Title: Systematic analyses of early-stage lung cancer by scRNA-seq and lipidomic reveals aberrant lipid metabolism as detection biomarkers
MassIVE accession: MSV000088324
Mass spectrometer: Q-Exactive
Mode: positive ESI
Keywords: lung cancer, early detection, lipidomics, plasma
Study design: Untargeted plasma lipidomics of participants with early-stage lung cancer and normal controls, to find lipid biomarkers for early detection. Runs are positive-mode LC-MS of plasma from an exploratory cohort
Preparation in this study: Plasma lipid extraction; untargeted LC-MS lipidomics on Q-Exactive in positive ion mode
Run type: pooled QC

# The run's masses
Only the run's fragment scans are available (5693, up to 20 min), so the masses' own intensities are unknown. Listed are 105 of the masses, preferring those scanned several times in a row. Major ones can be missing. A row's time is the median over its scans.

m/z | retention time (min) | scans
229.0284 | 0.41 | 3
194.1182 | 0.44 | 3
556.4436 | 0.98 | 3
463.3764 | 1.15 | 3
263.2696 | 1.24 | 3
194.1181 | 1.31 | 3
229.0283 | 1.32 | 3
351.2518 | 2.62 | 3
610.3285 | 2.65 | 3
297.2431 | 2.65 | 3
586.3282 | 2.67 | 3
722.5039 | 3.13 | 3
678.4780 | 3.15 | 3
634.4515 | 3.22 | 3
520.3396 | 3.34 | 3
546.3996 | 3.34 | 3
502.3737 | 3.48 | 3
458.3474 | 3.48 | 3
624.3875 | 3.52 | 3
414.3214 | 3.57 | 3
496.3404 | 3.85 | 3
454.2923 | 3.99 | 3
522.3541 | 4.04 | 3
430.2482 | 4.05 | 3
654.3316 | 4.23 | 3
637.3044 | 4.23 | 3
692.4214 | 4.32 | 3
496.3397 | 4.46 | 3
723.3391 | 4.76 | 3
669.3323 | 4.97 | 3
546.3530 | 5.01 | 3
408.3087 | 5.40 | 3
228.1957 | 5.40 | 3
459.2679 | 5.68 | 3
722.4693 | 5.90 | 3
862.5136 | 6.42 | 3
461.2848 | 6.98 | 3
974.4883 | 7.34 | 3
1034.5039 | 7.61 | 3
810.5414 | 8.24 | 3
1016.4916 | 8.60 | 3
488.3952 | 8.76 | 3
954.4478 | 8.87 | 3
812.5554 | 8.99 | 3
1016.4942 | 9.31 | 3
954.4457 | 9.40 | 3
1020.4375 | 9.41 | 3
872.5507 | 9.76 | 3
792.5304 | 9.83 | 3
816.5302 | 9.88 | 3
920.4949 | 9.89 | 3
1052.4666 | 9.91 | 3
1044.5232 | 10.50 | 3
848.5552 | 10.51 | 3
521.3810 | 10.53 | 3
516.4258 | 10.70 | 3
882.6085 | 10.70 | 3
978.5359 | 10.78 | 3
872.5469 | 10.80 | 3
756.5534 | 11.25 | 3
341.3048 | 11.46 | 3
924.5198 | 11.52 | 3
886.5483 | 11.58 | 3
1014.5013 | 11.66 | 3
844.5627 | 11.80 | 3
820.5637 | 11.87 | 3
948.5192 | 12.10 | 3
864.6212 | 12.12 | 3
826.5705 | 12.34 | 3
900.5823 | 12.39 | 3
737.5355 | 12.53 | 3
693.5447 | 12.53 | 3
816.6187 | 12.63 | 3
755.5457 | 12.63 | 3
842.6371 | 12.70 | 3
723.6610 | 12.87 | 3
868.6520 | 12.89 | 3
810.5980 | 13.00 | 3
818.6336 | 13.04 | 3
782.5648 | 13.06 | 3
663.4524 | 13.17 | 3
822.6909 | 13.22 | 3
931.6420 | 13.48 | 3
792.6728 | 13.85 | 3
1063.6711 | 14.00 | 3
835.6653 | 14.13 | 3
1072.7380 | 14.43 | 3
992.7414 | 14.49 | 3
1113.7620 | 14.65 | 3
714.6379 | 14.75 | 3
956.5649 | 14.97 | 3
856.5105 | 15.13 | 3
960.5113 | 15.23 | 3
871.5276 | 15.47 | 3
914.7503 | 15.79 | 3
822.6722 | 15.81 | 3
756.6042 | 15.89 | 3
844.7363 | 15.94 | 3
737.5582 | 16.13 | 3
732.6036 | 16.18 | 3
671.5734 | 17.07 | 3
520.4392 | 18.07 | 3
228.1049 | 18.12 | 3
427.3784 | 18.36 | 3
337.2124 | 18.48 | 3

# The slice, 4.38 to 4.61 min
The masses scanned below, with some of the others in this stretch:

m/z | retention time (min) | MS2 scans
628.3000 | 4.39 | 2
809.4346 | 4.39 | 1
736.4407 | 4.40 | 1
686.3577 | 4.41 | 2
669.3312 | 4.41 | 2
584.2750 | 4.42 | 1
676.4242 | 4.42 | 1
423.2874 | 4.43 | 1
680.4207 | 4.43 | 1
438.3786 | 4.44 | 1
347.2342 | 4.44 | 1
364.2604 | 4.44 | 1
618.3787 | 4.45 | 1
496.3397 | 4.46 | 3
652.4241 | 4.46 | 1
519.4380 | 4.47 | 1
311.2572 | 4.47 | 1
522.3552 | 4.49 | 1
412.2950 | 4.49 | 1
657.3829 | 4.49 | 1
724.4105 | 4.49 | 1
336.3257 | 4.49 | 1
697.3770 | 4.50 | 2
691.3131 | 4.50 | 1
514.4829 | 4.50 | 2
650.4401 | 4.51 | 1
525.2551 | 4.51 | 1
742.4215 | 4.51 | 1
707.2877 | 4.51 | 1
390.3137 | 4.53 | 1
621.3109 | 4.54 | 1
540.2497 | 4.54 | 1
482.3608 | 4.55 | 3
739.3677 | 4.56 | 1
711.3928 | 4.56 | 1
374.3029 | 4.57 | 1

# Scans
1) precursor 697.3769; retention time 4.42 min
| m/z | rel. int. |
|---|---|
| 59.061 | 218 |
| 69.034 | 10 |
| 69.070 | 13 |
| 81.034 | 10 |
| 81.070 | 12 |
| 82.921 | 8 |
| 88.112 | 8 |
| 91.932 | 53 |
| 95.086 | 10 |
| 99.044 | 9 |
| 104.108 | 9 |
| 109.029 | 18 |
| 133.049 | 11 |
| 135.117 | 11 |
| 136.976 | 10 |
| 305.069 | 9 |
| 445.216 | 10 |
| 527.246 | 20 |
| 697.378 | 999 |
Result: Small ions: 81.070 C6H9+, 69.070 C5H9+, 59.061 C2H7N2+.

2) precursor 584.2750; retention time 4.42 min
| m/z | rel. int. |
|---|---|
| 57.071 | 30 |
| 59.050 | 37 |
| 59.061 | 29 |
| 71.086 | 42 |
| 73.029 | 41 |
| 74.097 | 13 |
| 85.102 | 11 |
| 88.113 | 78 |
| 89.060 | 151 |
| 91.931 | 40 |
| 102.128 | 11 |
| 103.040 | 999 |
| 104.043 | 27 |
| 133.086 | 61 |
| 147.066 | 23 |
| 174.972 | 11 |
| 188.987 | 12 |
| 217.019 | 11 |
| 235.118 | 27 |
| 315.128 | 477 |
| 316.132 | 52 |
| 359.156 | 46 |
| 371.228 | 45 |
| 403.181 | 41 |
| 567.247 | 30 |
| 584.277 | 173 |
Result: Best ion formula, uncertain: C27H48Cl2NO8+.
Peak assignments: 71.086: C5H11+; 73.029: C3H5O2+; 103.040: C4H7O3+; 315.128: C17H25Cl2O+; 359.156: C19H29Cl2O2+; 371.228: C22H37Cl2+; 403.181: C21H33Cl2O3+ (loss of C6H15NO5); 584.277: C27H48Cl2NO8+ (precursor)
Possible structures for C27H44Cl2O8 [M+NH4]+ (probability): CCCCCCCCCc1cc(Cl)c(OCCOCCOCCOCCOCCOCC(=O)O)c(Cl)c1 (in silico): 0.08; CCCCCCCCCc1ccc(OCCOCCOCCOCCOCCOCC(=O)O)c(Cl)c1Cl (in silico): 0.03; none of these: 0.89

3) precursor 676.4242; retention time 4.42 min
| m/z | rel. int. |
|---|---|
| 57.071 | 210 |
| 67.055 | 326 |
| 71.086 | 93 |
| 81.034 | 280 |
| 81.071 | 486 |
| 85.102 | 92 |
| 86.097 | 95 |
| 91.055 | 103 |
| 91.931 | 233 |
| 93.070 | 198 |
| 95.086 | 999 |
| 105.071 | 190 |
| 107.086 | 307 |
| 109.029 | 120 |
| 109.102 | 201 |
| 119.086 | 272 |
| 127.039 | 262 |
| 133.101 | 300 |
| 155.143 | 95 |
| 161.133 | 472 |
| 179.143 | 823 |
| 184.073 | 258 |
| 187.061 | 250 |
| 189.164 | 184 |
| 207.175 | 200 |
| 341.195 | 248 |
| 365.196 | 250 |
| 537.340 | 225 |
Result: Small ions: 161.133 C12H17+, 133.101 C10H13+, 119.086 C9H11+, 109.102 C8H13+, 107.086 C8H11+, 105.071 C8H9+, 95.086 C7H11+, 93.070 C7H9+, 91.055 C7H7+, 86.097 C5H12N+, 85.102 C6H13+, 81.071 C6H9+, 81.034 C5H5O+, 71.086 C5H11+, 67.055 C5H7+, 57.071 C4H9+. Formula candidates: C34H62NO12+ 0.10.

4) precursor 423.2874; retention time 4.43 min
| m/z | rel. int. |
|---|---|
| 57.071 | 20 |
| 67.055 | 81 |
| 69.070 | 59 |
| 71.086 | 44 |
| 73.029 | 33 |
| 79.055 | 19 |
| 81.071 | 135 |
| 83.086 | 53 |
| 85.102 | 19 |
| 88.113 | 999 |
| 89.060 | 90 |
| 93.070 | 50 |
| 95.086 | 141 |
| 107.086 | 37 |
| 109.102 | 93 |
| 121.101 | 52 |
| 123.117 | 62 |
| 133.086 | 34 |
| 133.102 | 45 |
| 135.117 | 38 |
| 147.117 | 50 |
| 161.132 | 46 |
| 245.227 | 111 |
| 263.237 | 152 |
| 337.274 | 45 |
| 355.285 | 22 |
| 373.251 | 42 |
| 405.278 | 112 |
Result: Best ion formula, uncertain: C28H39O3+. This spectrum alone may not be enough to confirm it. Much of the strong signal is not assigned to this ion.

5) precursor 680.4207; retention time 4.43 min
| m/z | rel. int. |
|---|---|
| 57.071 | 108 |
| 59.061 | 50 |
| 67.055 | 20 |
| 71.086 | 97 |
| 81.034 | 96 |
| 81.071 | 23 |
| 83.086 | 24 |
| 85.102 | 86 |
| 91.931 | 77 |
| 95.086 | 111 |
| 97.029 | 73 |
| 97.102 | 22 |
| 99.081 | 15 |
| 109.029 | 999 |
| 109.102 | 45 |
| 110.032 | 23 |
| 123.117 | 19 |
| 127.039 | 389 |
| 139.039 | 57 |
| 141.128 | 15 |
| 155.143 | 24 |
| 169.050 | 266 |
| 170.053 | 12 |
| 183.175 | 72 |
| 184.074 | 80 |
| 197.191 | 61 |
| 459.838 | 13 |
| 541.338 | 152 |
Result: C33H62NO13+; most likely C33H58O13 as [M+NH4]+. No structure assigned.
Peak assignments: 57.071: C4H9+; 71.086: C5H11+; 81.034: C5H5O+; 85.102: C6H13+; 95.086: C7H11+; 97.029: C5H5O2+; 109.029: C6H5O2+; 109.102: C8H13+; 127.039: C6H7O3+; 139.039: C7H7O3+; 169.050: C8H9O4+; 183.175: C12H23O+; 197.191: C13H25O+
Possible structures for C33H58O13 [M+NH4]+ (probability): CCCCCCCCCCCC(=O)OC1C(OCC(O)C(O)CO)OC(COC(C)=O)C(OC(C)=O)C1OC(=O)CCCCCC (in silico): 0.13; Ustilipid E1, CCCCCCCCCCCCCCCC(=O)OC1C(OC(C)=O)C(COC(C)=O)OC(OCC(O)C(O)CO)C1OC(=O)CC: 0.03; none of these: 0.84

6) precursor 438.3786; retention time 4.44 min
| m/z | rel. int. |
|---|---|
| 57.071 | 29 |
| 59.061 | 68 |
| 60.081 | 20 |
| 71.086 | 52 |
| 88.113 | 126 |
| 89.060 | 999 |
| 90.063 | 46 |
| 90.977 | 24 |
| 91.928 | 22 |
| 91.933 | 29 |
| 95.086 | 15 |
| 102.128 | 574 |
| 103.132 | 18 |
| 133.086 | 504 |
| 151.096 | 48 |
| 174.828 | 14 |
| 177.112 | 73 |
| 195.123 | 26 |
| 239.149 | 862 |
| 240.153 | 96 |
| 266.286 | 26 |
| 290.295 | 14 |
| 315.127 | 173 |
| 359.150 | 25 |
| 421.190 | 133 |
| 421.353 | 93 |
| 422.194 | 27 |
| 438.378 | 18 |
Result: Best ion formula, uncertain: C23H52NO6+.
Peak assignments: 71.086: C5H11+; 151.096: C6H15O4+; 239.149: C10H23O6+ (loss of C13H29N); 421.353: C23H49O6+ (loss of NH3); 438.378: C23H52NO6+ (precursor)

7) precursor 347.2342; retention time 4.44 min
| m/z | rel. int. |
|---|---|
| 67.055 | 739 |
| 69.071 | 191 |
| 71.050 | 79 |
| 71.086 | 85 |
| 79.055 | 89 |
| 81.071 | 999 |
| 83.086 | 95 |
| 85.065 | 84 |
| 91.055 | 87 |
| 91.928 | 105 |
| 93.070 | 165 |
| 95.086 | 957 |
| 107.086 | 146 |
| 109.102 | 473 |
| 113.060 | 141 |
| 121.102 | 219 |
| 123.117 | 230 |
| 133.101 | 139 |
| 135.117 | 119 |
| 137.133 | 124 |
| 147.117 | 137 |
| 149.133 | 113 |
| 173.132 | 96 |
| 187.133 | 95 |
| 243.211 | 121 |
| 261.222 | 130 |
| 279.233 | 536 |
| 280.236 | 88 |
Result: C19H36ClO3+; most likely C19H35ClO3 as [M+H]+. No structure assigned. This ion alone may not settle the call.
Peak assignments: 67.055: C5H7+; 69.071: C5H9+; 71.050: C4H7O+; 71.086: C5H11+; 79.055: C6H7+; 81.071: C6H9+; 83.086: C6H11+; 85.065: C5H9O+; 91.055: C7H7+; 93.070: C7H9+; 95.086: C7H11+; 107.086: C8H11+; 109.102: C8H13+; 113.060: C6H9O2+; 121.102: C9H13+; 123.117: C9H15+; 133.101: C10H13+; 135.117: C10H15+; 137.133: C10H17+; 147.117: C11H15+; 149.133: C11H17+; 173.132: C13H17+; 187.133: C10H19O3+ (loss of C9H17Cl); 243.211: C18H27+; 261.222: C18H29O+; 279.233: C18H31O2+

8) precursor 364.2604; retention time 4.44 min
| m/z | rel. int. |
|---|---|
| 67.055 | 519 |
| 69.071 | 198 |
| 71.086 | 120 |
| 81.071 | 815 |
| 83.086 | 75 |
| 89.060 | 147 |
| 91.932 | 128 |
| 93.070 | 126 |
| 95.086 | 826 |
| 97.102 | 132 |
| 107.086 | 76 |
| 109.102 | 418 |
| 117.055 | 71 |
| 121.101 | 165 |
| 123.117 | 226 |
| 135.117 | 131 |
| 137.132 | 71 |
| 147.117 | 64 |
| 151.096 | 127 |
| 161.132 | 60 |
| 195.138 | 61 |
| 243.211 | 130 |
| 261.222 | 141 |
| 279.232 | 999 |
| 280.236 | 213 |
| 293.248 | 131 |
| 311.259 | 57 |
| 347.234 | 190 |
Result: Comes out with scan 7, and the two masses fit one molecule, C19H35ClO3, as [M+H]+ there and [M+NH4]+ here. That would make the ion C19H39ClNO3+.
Peak assignments: 67.055: C5H7+; 69.071: C5H9+; 71.086: C5H11+; 81.071: C6H9+; 83.086: C6H11+; 93.070: C7H9+; 95.086: C7H11+; 97.102: C7H13+; 107.086: C8H11+; 109.102: C8H13+; 117.055: C5H9O3+; 121.101: C9H13+; 123.117: C9H15+; 135.117: C10H15+; 137.132: C10H17+; 147.117: C11H15+; 195.138: C12H19O2+; 347.234: C19H36ClO3+ (loss of NH3)

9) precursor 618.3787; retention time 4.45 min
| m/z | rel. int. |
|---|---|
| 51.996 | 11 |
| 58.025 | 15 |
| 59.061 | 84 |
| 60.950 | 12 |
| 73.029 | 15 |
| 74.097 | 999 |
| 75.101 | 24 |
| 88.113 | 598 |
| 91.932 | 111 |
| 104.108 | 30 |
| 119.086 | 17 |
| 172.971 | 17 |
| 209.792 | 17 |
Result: Small ions: 88.113 C5H14N+, 74.097 C4H12N+, 59.061 C2H7N2+.

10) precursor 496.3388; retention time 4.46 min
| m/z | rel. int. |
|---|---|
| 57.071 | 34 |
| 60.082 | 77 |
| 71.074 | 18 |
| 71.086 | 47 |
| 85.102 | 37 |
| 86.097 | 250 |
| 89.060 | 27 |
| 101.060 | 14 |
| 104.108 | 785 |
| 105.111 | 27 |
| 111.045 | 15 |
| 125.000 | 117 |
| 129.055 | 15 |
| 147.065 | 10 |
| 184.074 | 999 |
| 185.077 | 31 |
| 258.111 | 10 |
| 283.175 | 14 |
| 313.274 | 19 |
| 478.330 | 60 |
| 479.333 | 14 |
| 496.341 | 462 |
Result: Level 3: LPC 16:0 | C24H50NO7P | [M+H]+.
Peak assignments: 60.082: C3H10N+; 71.086: C5H11+; 86.097: C5H12N+; 104.108: C5H14NO+; 125.000: C2H6O4P+; 478.330: C24H49NO6P+ (loss of H2O); 496.341: C24H51NO7P+ (precursor)

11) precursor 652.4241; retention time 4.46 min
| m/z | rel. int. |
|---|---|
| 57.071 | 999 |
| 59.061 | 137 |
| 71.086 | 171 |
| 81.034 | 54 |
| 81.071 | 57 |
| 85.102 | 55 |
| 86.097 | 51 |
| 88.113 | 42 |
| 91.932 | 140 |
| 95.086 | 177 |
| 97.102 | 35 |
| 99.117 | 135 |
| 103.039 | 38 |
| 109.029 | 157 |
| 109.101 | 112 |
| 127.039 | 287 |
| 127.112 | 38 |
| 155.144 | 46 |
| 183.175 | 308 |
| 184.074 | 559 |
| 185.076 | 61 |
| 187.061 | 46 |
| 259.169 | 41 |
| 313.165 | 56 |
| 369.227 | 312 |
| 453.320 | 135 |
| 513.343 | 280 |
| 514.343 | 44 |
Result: Small ions: 109.101 C8H13+, 99.117 C7H15+, 95.086 C7H11+, 86.097 C5H12N+, 85.102 C6H13+, 81.071 C6H9+, 81.034 C5H5O+, 71.086 C5H11+, 59.061 C2H7N2+, 57.071 C4H9+.

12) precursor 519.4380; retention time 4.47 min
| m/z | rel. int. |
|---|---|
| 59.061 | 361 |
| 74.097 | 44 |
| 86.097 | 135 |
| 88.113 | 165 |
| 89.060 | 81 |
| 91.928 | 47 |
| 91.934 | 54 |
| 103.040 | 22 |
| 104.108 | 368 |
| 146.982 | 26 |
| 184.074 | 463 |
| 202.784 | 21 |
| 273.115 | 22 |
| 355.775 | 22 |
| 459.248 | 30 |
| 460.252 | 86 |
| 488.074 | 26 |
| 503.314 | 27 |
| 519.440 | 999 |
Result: Small ions: 104.108 C5H14NO+, 89.060 C4H9O2+, 88.113 C5H14N+, 86.097 C5H12N+, 74.097 C4H12N+, 59.061 C2H7N2+. Possible markers: 104.108 (choline), 89.060 (polyethylene glycol unit).

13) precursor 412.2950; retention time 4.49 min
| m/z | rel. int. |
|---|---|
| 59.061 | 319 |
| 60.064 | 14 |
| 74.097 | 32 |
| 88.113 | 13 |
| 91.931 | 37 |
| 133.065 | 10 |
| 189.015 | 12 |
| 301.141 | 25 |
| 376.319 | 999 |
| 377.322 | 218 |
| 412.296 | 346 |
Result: Mass differences fit HCl to 376.319. Small ions: 59.061 C2H7N2+.

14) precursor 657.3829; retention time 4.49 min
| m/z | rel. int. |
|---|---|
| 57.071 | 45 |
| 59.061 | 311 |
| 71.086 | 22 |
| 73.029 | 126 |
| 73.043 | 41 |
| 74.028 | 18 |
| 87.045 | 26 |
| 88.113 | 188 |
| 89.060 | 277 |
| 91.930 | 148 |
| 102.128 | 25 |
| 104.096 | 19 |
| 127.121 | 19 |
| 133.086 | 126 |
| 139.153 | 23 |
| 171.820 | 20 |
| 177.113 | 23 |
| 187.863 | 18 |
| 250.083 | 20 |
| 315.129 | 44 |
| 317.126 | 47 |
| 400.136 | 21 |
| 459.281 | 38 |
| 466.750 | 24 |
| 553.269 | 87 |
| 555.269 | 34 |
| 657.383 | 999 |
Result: Small ions: 102.128 C6H16N+, 89.060 C4H9O2+, 88.113 C5H14N+, 87.045 C4H7O2+, 73.029 C3H5O2+, 71.086 C5H11+, 59.061 C2H7N2+, 57.071 C4H9+. Possible markers: 89.060 (polyethylene glycol unit).

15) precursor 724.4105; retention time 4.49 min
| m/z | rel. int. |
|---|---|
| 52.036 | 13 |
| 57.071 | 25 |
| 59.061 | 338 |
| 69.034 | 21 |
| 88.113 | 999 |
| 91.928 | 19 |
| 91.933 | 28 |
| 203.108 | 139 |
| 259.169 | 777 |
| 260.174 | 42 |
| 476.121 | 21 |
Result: Small ions: 88.113 C5H14N+, 59.061 C2H7N2+.

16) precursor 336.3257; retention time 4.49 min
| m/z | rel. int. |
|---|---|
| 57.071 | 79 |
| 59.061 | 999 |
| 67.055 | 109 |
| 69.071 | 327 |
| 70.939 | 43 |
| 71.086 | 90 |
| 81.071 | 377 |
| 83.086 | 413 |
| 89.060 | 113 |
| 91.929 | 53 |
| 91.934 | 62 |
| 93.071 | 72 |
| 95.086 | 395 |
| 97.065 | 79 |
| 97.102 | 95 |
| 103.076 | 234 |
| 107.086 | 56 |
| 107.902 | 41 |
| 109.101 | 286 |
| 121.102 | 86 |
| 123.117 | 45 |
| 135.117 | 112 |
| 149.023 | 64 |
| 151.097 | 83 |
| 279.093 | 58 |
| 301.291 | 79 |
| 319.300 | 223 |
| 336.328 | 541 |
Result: The ion is C22H42NO+. This scan alone may not settle the call.
Peak assignments: 57.071: C4H9+; 67.055: C5H7+; 69.071: C5H9+; 71.086: C5H11+; 81.071: C6H9+; 83.086: C6H11+; 93.071: C7H9+; 95.086: C7H11+; 97.065: C6H9O+; 97.102: C7H13+; 107.086: C8H11+; 109.101: C8H13+; 121.102: C9H13+; 123.117: C9H15+; 135.117: C10H15+; 301.291: C22H37+ (loss of H2O + NH3); 319.300: C22H39O+ (loss of NH3); 336.328: C22H42NO+ (precursor)

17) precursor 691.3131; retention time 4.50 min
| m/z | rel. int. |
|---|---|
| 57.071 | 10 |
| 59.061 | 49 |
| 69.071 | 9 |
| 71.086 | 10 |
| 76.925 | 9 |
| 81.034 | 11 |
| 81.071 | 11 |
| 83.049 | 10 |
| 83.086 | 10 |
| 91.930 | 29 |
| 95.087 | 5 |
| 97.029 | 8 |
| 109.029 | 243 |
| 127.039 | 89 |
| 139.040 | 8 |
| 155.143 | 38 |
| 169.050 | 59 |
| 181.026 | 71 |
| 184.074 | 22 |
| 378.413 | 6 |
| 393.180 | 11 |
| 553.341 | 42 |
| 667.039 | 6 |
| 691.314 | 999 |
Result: C34H54NaO9P2+; most likely C34H54O9P2 as [M+Na]+. No structure assigned. This ion alone may not settle the call.
Peak assignments: 57.071: C4H9+; 71.086: C5H11+; 81.034: C5H5O+; 81.071: C6H9+; 83.049: C5H7O+; 83.086: C6H11+; 109.029: C6H5O2+; 127.039: C6H7O3+; 155.143: C10H19O+; 169.050: C8H9O4+; 691.314: C34H54NaO9P2+ (precursor)

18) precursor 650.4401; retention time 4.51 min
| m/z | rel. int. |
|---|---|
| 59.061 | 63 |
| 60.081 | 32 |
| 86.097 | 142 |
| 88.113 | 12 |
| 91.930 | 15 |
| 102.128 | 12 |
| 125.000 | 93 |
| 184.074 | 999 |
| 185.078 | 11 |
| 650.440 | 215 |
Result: Tentatively the lipid PC 25:1;O (C33H65NO9P, [M]+).
Peak assignments: 86.097: C5H12N+; 125.000: C2H6O4P+; 650.440: C33H65NO9P+ (precursor)

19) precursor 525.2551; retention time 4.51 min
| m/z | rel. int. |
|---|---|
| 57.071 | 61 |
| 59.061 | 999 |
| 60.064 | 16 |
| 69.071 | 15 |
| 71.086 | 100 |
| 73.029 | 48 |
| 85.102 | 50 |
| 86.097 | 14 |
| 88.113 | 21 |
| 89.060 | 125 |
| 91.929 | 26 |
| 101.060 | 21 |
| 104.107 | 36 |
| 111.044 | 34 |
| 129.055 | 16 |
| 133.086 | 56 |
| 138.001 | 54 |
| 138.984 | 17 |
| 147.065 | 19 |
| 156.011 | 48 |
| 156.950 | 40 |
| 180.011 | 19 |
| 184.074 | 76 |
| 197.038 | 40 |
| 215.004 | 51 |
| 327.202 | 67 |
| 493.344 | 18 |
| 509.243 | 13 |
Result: Small ions: 89.060 C4H9O2+, 85.102 C6H13+, 71.086 C5H11+, 59.061 C2H7N2+, 57.071 C4H9+.

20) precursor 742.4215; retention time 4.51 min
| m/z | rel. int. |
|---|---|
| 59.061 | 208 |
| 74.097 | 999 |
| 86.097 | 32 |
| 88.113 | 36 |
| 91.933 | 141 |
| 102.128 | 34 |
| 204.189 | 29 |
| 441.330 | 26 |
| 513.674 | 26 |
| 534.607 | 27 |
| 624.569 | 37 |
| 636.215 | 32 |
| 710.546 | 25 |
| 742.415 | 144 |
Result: Small ions: 74.097 C4H12N+, 59.061 C2H7N2+.

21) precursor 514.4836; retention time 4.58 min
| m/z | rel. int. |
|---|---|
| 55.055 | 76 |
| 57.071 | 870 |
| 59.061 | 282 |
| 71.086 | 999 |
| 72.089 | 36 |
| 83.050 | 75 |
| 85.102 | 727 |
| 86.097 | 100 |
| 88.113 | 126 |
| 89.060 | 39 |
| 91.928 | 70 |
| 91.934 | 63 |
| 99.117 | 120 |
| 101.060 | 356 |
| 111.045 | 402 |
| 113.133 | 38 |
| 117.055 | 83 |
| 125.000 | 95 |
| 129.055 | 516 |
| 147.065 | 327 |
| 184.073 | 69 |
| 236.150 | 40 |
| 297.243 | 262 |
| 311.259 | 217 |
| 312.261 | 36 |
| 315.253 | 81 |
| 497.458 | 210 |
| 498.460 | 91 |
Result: The ion is C31H64NO4+.
Peak assignments: 55.055: C4H7+; 57.071: C4H9+; 71.086: C5H11+; 83.050: C5H7O+; 85.102: C6H13+; 99.117: C7H15+; 101.060: C5H9O2+; 111.045: C6H7O2+; 117.055: C5H9O3+; 129.055: C6H9O3+; 147.065: C6H11O4+; 315.253: C18H35O4+ (loss of C13H29N); 497.458: C31H61O4+ (loss of NH3)

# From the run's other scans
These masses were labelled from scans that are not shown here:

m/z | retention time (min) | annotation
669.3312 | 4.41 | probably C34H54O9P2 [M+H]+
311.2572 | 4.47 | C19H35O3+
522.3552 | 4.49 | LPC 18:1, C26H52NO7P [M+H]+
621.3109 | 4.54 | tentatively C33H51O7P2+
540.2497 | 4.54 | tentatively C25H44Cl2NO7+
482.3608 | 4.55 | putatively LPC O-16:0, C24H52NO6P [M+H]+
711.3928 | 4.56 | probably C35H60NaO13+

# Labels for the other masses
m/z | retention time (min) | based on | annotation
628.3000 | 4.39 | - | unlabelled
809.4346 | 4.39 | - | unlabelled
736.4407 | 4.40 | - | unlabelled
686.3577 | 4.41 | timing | probably [M+NH4]+ of the molecule that gives 669.3312 (C34H54O9P2)
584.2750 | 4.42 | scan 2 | tentatively C27H48Cl2NO8+
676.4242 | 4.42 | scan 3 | unlabelled
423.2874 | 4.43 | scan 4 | tentatively C28H39O3+ (the spectrum may be mixed)
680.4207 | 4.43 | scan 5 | probably C33H58O13 [M+NH4]+
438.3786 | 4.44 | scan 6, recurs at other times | tentatively C23H52NO6+ (perhaps background, or a peak's tail)
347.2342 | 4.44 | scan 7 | probably C19H35ClO3 [M+H]+
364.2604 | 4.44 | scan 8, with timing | probably [M+NH4]+ of the molecule that gives 347.2342 (C19H35ClO3)
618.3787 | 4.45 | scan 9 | unlabelled
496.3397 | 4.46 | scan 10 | LPC 16:0, C24H50NO7P [M+H]+
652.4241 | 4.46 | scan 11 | unlabelled
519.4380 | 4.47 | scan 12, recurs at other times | unlabelled (perhaps background, or a peak's tail)
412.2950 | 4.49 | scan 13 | unlabelled
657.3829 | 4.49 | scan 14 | unlabelled
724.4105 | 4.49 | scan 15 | unlabelled
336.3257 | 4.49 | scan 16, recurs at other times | probably C22H42NO+ (perhaps background, or a peak's tail)
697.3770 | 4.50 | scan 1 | unlabelled
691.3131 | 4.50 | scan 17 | probably C34H54O9P2 [M+Na]+
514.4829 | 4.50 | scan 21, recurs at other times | C31H64NO4+ (perhaps background, or a peak's tail)
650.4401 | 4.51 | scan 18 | tentatively PC 25:1;O, C33H65NO9P [M]+
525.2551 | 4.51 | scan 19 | unlabelled
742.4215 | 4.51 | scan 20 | unlabelled
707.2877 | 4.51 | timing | probably [M+K]+ of the molecule that gives 691.3131 (C34H54O9P2)
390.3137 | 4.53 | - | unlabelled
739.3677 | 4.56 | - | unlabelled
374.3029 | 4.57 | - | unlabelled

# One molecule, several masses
- At 4.41 min, 2 masses probably come from one molecule, C34H54O9P2: 669.3312 [M+H]+ and 686.3577 [M+NH4]+.
- At 4.44 min, 2 masses probably come from one molecule, C19H35ClO3: 347.2342 [M+H]+ and 364.2604 [M+NH4]+.
- At 4.50 min, 2 masses probably come from one molecule, C34H54O9P2: 691.3131 [M+Na]+ and 707.2877 [M+K]+.